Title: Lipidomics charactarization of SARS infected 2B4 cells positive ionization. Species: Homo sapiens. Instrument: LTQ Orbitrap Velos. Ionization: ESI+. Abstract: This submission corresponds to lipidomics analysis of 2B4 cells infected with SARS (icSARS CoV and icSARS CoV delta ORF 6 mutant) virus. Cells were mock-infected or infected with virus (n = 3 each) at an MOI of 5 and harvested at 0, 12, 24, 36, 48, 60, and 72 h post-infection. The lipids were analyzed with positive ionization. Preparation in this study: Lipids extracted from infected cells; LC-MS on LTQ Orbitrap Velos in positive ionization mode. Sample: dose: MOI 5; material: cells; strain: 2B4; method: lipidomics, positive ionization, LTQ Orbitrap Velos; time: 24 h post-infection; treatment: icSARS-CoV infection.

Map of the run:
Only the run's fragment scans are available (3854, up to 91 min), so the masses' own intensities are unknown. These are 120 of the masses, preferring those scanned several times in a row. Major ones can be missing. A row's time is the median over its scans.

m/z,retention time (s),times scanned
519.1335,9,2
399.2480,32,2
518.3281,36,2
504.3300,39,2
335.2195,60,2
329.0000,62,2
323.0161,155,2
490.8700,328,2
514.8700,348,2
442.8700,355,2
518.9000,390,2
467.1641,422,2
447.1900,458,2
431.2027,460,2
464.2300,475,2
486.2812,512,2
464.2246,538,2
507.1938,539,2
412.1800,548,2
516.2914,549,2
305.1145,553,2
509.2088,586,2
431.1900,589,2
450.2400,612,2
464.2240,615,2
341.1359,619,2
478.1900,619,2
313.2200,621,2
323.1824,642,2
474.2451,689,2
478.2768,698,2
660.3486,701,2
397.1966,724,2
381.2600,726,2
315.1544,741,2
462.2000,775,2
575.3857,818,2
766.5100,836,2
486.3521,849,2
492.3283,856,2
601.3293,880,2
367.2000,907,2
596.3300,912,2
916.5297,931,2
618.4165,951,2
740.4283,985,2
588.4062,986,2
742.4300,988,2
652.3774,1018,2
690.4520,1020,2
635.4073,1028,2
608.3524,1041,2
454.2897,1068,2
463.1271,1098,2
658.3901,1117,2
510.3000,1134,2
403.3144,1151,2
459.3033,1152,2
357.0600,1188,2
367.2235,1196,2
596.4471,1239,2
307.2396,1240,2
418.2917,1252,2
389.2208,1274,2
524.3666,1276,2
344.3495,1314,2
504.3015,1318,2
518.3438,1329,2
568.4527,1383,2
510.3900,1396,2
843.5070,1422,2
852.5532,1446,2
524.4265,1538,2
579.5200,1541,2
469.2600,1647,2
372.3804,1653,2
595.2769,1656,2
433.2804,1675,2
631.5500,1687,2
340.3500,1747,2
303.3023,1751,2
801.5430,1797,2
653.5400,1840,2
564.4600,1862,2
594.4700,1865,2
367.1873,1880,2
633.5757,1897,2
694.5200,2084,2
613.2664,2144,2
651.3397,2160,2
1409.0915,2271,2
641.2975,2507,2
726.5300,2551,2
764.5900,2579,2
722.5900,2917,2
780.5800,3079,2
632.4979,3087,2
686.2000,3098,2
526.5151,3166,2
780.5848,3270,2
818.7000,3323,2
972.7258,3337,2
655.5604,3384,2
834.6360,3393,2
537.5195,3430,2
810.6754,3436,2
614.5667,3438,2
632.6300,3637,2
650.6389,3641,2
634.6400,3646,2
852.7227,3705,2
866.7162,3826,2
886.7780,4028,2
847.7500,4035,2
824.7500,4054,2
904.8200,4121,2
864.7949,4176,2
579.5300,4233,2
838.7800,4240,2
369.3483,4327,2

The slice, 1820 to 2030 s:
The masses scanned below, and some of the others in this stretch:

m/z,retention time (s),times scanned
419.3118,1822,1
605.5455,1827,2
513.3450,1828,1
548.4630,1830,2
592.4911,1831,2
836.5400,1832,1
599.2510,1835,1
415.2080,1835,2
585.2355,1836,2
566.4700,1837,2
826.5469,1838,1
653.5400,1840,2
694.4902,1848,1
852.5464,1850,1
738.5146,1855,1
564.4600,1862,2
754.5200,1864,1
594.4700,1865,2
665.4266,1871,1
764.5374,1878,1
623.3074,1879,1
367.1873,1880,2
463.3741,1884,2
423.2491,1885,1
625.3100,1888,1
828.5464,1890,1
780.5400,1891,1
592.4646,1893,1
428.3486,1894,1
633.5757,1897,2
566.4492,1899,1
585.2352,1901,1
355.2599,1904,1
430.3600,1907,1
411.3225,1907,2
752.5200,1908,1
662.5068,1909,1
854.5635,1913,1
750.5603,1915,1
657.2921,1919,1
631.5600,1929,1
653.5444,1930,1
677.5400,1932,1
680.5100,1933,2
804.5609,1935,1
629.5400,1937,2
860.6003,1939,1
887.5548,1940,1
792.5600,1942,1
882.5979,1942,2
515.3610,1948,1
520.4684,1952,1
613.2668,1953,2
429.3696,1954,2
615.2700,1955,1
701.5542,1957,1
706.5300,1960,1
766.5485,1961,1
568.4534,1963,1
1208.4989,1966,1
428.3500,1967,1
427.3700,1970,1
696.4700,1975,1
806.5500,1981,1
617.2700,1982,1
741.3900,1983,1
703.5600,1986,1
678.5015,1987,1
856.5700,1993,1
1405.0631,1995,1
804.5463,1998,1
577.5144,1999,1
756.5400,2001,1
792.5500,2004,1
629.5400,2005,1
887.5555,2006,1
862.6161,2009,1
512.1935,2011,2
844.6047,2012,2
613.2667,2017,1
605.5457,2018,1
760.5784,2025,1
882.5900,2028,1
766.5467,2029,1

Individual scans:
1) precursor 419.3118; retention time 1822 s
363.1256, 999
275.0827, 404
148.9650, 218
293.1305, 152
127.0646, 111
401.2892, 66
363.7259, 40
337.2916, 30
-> Tentative composition C26H43O4+. Some main peaks are unassigned, so the spectrum may be mixed.

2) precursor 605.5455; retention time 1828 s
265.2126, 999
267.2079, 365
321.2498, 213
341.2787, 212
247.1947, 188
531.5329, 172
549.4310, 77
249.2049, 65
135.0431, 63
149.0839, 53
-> Ion formula C39H73O4+; adduct and structure open. A better scan would help confirm this.

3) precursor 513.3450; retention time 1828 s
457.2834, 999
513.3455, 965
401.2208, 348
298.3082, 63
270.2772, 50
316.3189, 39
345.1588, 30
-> Tentative composition C32H50O3P+. Confidence 0.72.
Fragment ions: m/z 401.2208 C24H34O3P+ (loss of C8H16) | m/z 457.2834 C28H42O3P+ (loss of C4H8) | m/z 513.3455 precursor
Chance of each structure for C32H49O3P [M+H]+: CC(C)COp1oc2c(C(C)(C)C)cc(C(C)(C)C)cc2c2cc(C(C)(C)C)cc(C(C)(C)C)c2o1 0.12 | CCCCOp1oc2c(C(C)(C)C)cc(C(C)(C)C)cc2c2cc(C(C)(C)C)cc(C(C)(C)C)c2o1 (in silico) 0.08 | CC(C)COp1oc2c(CC(C)C)cc(CC(C)C)cc2c2cc(CC(C)C)cc(CC(C)C)c2o1 0.04 | none of these 0.76

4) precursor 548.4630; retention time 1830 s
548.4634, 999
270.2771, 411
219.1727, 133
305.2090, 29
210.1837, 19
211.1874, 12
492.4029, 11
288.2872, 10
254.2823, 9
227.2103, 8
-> Tentative composition C34H62NO4+. A better scan would help confirm this. Confidence 0.73.
Fragment ions: m/z 210.1837 C13H24NO+ | m/z 219.1727 C15H23O+ | m/z 270.2771 C17H36NO+ | m/z 305.2090 C19H29O3+ | m/z 548.4634 precursor

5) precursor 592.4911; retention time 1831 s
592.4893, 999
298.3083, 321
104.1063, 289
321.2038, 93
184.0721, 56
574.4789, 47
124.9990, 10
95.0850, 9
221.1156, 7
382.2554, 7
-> Ranked ion formulas (unconfirmed): C36H66NO5+, score 0.83. Under C36H66NO5+: fragments: 574.4789 C36H64NO4+, 321.2038 C19H29O4+, 298.3083 C19H40NO+, 104.1063 C5H14NO+.

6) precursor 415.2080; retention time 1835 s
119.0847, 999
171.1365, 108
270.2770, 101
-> Tentative composition C24H31O6+. Confidence 0.69.
Fragment ions: m/z 119.0847 C9H11+ | m/z 171.1365 C10H19O2+
Chance of each structure for C24H30O6 [M+H]+: CCc1ccc(C2OC3COC(c4ccc(CC)cc4)OC3C(C(O)CO)O2)cc1 0.17 | Dimethyldibenzylidene sorbitol, Cc1ccc(C2OC3COC(c4ccc(C)c(C)c4)OC3C(C(O)CO)O2)cc1C 0.08 | none of these 0.75

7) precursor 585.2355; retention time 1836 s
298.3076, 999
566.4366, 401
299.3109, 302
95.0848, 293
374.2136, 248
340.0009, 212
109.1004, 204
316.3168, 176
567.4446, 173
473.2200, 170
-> Fragments with one fitting formula: 109.1004 C8H13+, 95.0848 C7H11+.

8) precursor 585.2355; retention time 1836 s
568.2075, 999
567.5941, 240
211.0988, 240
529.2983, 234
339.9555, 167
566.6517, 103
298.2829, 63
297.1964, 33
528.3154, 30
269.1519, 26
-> Ranked ion formulas (unconfirmed): C29H37N4O7S+, score 0.09.

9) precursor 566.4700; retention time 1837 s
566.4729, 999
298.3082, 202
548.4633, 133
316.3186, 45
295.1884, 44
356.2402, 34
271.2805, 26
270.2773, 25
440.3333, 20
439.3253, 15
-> Ranked ion formulas (unconfirmed): C32H65NNaO5+, score 0.13.

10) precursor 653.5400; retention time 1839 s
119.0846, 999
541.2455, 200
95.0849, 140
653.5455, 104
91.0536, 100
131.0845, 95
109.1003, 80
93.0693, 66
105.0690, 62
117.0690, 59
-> Ranked ion formulas (unconfirmed): C38H73N2O6+, score 0.09. Fragments with one fitting formula: 131.0845 C10H11+, 119.0846 C9H11+, 117.0690 C9H9+, 109.1003 C8H13+, 105.0690 C8H9+, 95.0849 C7H11+, 93.0693 C7H9+, 91.0536 C7H7+.

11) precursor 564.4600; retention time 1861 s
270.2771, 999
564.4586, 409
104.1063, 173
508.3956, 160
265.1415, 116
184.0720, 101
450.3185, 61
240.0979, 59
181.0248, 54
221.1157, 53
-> Ranked ion formulas (unconfirmed): C34H62NO5+, score 0.68. Top candidate: [M+H]+ of C34H61NO5. Under C34H62NO5+: assigned product ions: 508.3956 C30H54NO5+, 450.3185 C26H44NO5+, 270.2771 C17H36NO+, 265.1415 C15H21O4+, 221.1157 C13H17O3+, 104.1063 C5H14NO+.

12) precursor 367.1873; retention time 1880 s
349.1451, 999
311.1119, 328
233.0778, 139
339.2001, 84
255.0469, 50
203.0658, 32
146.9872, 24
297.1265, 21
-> Ion formula C23H27O4+; adduct and structure open. A better scan would help confirm this. Some main peaks are unassigned, so the spectrum may be mixed.

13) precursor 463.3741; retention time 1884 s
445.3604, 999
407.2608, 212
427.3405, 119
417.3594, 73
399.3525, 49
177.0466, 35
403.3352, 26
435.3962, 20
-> Ion formula C29H51O4+; adduct and structure open. A better scan would help confirm this.

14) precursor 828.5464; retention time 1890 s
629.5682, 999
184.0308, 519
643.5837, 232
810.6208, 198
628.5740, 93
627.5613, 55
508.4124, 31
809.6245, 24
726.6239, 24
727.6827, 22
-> Tentative composition C48H79NO8P+.

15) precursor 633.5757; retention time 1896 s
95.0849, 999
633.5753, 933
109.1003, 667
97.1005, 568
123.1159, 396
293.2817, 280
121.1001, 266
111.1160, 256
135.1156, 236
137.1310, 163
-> Tentative composition C41H77O4+. Confidence 0.81.
Fragment ions: m/z 95.0849 C7H11+ | m/z 97.1005 C7H13+ | m/z 109.1003 C8H13+ | m/z 111.1160 C8H15+ | m/z 121.1001 C9H13+ | m/z 123.1159 C9H15+ | m/z 135.1156 C10H15+ | m/z 137.1310 C10H17+ | m/z 293.2817 C20H37O+ | m/z 633.5753 precursor

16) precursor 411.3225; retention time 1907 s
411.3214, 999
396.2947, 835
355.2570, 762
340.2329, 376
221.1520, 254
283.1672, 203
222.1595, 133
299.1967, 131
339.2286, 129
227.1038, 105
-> Tentative composition C28H43O2+.

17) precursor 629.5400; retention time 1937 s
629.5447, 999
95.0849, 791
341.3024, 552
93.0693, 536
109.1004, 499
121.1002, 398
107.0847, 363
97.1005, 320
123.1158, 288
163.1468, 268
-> Ranked ion formulas (unconfirmed): C36H73N2O6+, score 0.58. Under C36H73N2O6+: fragment formulas: 341.3024 C21H41O3+, 163.1468 C12H19+, 123.1158 C9H15+, 121.1002 C9H13+, 109.1004 C8H13+, 107.0847 C8H11+, 97.1005 C7H13+, 95.0849 C7H11+, 93.0693 C7H9+.

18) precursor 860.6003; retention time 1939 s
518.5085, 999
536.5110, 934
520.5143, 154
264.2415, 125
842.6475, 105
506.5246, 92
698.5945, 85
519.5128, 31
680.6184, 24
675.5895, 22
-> Ion formula C46H86NO13+; adduct and structure open. A better scan would help confirm this.

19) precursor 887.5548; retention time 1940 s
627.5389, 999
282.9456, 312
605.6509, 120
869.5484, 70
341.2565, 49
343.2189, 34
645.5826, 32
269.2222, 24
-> C45H85NaO13P+; most likely C45H85O13P as [M+Na]+. No structure assigned. Confidence 0.86. Class: Glycerophospholipids. A better scan would help confirm this.
Fragment ions: m/z 282.9456 C6H4O11P+ | m/z 627.5389 C36H77NaO4P+ | m/z 869.5484 C45H83NaO12P+ (loss of H2O)

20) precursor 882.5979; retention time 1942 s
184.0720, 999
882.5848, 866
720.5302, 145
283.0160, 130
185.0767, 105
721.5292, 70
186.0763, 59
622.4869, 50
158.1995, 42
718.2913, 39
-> Tentative composition C45H89NO13P+. This ion alone may not settle the call. Confidence 0.80.
Fragment ions: m/z 184.0720 C5H15NO4P+ | m/z 622.4869 C33H68NO9+ | m/z 720.5302 C42H75NO6P+

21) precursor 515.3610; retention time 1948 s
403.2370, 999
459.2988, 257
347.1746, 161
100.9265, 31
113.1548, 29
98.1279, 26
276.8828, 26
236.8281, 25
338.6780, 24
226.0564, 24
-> [M+H]+ of C32H51O3P; a weak lead is Irgafos 38, CCOP(Oc1c(C)cc(C(C)(C)C)cc1C(C)(C)C)Oc1c(C)cc(C(C)(C)C)cc1C(C)(C)C or something close to it. Confidence 0.52. Class: Benzene and substituted derivatives.
Fragment ions: m/z 347.1746 C20H28O3P+ (loss of C12H24) | m/z 403.2370 C24H36O3P+ (loss of C8H16) | m/z 459.2988 C28H44O3P+ (loss of C4H8)
Chance of each structure for C32H51O3P [M+H]+: Irgafos 38, CCOP(Oc1c(C)cc(C(C)(C)C)cc1C(C)(C)C)Oc1c(C)cc(C(C)(C)C)cc1C(C)(C)C 0.21 | CCCCOP(Oc1ccc(C(C)(C)C)cc1C(C)(C)C)Oc1ccc(C(C)(C)C)cc1C(C)(C)C (in silico) 0.07 | tert-butyl bis(2,4-ditert-butylphenyl) phosphite, CC(C)(C)OP(Oc1ccc(C(C)(C)C)cc1C(C)(C)C)Oc1ccc(C(C)(C)C)cc1C(C)(C)C 0.07 | none of these 0.65

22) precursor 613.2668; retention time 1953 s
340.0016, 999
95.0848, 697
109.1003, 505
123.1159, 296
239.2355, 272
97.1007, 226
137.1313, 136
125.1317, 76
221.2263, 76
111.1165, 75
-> Fragments with one fitting formula: 137.1313 C10H17+, 125.1317 C9H17+, 123.1159 C9H15+, 111.1165 C8H15+, 109.1003 C8H13+, 97.1007 C7H13+, 95.0848 C7H11+.

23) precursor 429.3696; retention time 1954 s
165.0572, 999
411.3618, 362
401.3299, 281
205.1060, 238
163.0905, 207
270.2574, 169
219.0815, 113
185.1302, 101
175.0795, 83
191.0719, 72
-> Tentative composition C29H49O2+. A better scan would help confirm this. Some main peaks are unassigned, so the spectrum may be mixed.

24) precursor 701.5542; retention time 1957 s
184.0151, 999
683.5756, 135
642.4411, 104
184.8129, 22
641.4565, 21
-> C39H78N2O6P+; most likely C39H77N2O6P as [M+H]+. No structure assigned. Confidence 0.81. Class: Sphingolipids. A better scan would help confirm this.
Fragment ions: m/z 184.0151 C7H7NO3P+

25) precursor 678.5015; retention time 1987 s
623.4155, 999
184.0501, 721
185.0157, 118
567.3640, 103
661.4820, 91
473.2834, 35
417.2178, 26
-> Ion formula C36H73NO8P+; adduct and structure open. Some main peaks are unassigned, so the spectrum may be mixed.

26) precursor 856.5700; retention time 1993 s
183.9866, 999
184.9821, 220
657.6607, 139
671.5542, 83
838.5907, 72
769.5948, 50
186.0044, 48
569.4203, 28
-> Tentative composition C50H81NO8P+. What was isolated is the M+2 isotope of that ion.

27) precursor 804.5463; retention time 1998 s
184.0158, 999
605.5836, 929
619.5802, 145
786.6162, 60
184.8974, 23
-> Tentative composition C46H79NO8P+. A better scan would help confirm this.

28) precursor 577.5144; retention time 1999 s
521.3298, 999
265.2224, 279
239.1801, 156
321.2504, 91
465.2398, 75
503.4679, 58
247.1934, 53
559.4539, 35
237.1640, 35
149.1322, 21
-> Tentative composition C37H69O4+. A better scan would help confirm this. Some main peaks are unassigned, so the spectrum may be mixed.

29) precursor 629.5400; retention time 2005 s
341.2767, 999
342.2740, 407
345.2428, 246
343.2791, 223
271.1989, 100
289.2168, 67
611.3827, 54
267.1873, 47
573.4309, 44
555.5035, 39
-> Ranked ion formulas (unconfirmed): C36H73N2O6+, score 0.15.

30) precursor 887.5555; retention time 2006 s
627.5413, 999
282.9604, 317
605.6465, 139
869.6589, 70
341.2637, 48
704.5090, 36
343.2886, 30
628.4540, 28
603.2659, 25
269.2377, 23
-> C45H85NaO13P+; most likely C45H85O13P as [M+Na]+. No structure assigned. Confidence 0.90. Class: Glycerophospholipids. A better scan would help confirm this.
Fragment ions: m/z 341.2637 C18H38NaO4+

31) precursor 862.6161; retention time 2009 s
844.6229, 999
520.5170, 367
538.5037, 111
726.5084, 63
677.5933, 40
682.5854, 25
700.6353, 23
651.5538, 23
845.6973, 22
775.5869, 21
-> Tentative composition C46H88NO13+. A better scan would help confirm this.

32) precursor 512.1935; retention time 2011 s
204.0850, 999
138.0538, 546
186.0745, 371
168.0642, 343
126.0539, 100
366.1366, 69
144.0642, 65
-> [M+H-H2O]+ of C20H35NO15; a weak lead is globo-H, CC(=O)NC1C(O)OC(CO)C(O)C1OC1OC(CO)C(O)C(O)C1OC1OC(C)C(O)C(O)C1O or something close to it. Confidence 0.52. Class: Organooxygen compounds.
Fragment ions: m/z 126.0539 C6H8NO2+ | m/z 138.0538 C7H8NO2+ | m/z 144.0642 C6H10NO3+ | m/z 168.0642 C8H10NO3+ | m/z 186.0745 C8H12NO4+ | m/z 204.0850 C8H14NO5+ | m/z 366.1366 C14H24NO10+ (loss of C6H10O4)
Chance of each structure for C20H35NO15 [M+H-H2O]+: globo-H, CC(=O)NC1C(O)OC(CO)C(O)C1OC1OC(CO)C(O)C(O)C1OC1OC(C)C(O)C(O)C1O 0.27 | Glycan Le-X Trisaccharide, CC(=O)NC1C(O)OC(CO)C(OC2OC(CO)C(O)C(O)C2O)C1OC1OC(C)C(O)C(O)C1O 0.08 | Glycan Le-A Trisaccharide, CC(=O)NC1C(O)OC(CO)C(OC2OC(C)C(O)C(O)C2O)C1OC1OC(CO)C(O)C(O)C1O 0.06 | none of these 0.59

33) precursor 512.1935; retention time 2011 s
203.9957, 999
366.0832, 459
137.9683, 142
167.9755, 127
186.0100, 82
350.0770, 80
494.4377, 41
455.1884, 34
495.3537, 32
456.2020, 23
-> Ion formula C20H34NO14+; adduct and structure open. A better scan would help confirm this. Some main peaks are unassigned, so the spectrum may be mixed.

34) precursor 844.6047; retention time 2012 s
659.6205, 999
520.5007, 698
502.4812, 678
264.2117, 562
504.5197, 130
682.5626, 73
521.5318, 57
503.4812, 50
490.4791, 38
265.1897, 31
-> Ion formula C46H86NO12+; adduct and structure open. A better scan would help confirm this.

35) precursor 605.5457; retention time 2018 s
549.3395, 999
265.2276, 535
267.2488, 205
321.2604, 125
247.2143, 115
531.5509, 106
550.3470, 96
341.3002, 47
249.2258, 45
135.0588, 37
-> Ion formula C39H73O4+; adduct and structure open. A better scan would help confirm this. Some main peaks are unassigned, so the spectrum may be mixed.

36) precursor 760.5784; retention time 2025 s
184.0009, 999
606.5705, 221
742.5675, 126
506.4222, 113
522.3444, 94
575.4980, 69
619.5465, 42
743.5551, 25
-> C42H83NO8P+; most likely C42H82NO8P as [M+H]+. No structure assigned.

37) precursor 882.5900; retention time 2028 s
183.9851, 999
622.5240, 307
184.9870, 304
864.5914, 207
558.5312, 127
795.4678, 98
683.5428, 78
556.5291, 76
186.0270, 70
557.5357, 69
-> Tentative composition C52H85NO8P+. A better scan would help confirm this.

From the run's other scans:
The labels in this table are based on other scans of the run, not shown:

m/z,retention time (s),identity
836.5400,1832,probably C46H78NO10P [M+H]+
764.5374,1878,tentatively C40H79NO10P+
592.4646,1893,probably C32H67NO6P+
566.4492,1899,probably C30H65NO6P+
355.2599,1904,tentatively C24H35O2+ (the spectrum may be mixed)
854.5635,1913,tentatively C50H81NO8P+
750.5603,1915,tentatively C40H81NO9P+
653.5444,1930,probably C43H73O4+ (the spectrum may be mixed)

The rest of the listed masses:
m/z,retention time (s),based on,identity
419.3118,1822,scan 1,tentatively C26H43O4+ (the spectrum may be mixed)
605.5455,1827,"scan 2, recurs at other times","probably C39H73O4+ (perhaps background, or a peak's tail)"
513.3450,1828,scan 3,tentatively C32H50O3P+
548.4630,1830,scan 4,tentatively C34H62NO4+
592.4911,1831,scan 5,unlabelled
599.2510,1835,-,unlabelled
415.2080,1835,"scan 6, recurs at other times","tentatively C24H31O6+ (perhaps background, or a peak's tail)"
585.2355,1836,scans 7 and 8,unlabelled
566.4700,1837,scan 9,unlabelled
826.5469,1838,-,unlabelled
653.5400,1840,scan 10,unlabelled
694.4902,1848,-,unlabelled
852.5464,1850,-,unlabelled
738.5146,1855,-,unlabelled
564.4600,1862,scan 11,unlabelled
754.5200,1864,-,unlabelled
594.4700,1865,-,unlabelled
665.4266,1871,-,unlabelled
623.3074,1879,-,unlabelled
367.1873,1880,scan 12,probably C23H27O4+ (the spectrum may be mixed)
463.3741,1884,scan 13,probably C29H51O4+
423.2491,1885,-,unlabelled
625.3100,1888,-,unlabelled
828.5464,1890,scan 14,tentatively C48H79NO8P+
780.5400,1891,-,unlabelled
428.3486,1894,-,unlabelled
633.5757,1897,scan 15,tentatively C41H77O4+
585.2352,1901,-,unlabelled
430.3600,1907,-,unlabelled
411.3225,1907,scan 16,tentatively C28H43O2+
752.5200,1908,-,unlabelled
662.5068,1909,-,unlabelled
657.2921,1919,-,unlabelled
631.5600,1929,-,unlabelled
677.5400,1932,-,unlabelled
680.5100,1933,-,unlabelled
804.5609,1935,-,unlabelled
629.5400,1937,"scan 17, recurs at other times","unlabelled (perhaps background, or a peak's tail)"
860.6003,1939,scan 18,probably C46H86NO13+
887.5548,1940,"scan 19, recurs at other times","probably C45H85O13P [M+Na]+ (perhaps background, or a peak's tail)"
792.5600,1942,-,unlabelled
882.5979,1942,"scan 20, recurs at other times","tentatively C45H89NO13P+ (perhaps background, or a peak's tail)"
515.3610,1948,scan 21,"tentatively Irgafos 38 or an isomer, C32H51O3P [M+H]+, usually a lab contaminant"
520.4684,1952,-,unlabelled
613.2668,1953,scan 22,unlabelled
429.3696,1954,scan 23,tentatively C29H49O2+ (the spectrum may be mixed)
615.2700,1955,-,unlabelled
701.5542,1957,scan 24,probably C39H77N2O6P [M+H]+
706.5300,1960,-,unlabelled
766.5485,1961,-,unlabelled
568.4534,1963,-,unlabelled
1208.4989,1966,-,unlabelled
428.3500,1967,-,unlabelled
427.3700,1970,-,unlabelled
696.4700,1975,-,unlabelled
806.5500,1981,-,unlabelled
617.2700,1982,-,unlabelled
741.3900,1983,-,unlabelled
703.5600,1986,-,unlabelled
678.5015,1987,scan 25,probably C36H73NO8P+ (the spectrum may be mixed)
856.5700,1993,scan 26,perhaps an isotope peak of C50H81NO8P+
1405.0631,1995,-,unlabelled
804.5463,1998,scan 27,tentatively C46H79NO8P+
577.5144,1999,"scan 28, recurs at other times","tentatively C37H69O4+ (the spectrum may be mixed) (perhaps background, or a peak's tail)"
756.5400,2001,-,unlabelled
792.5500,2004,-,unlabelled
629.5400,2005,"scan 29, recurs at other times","unlabelled (perhaps background, or a peak's tail)"
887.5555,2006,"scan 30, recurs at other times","probably C45H85O13P [M+Na]+ (perhaps background, or a peak's tail)"
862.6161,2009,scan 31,tentatively C46H88NO13+
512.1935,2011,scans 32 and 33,"tentatively globo-H or an isomer, C20H35NO15 [M+H-H2O]+"
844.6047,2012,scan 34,probably C46H86NO12+
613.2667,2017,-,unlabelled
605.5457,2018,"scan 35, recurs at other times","probably C39H73O4+ (the spectrum may be mixed) (perhaps background, or a peak's tail)"
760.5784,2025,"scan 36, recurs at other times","probably C42H82NO8P [M+H]+ (perhaps background, or a peak's tail)"
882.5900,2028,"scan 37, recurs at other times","tentatively C52H85NO8P+ (perhaps background, or a peak's tail)"
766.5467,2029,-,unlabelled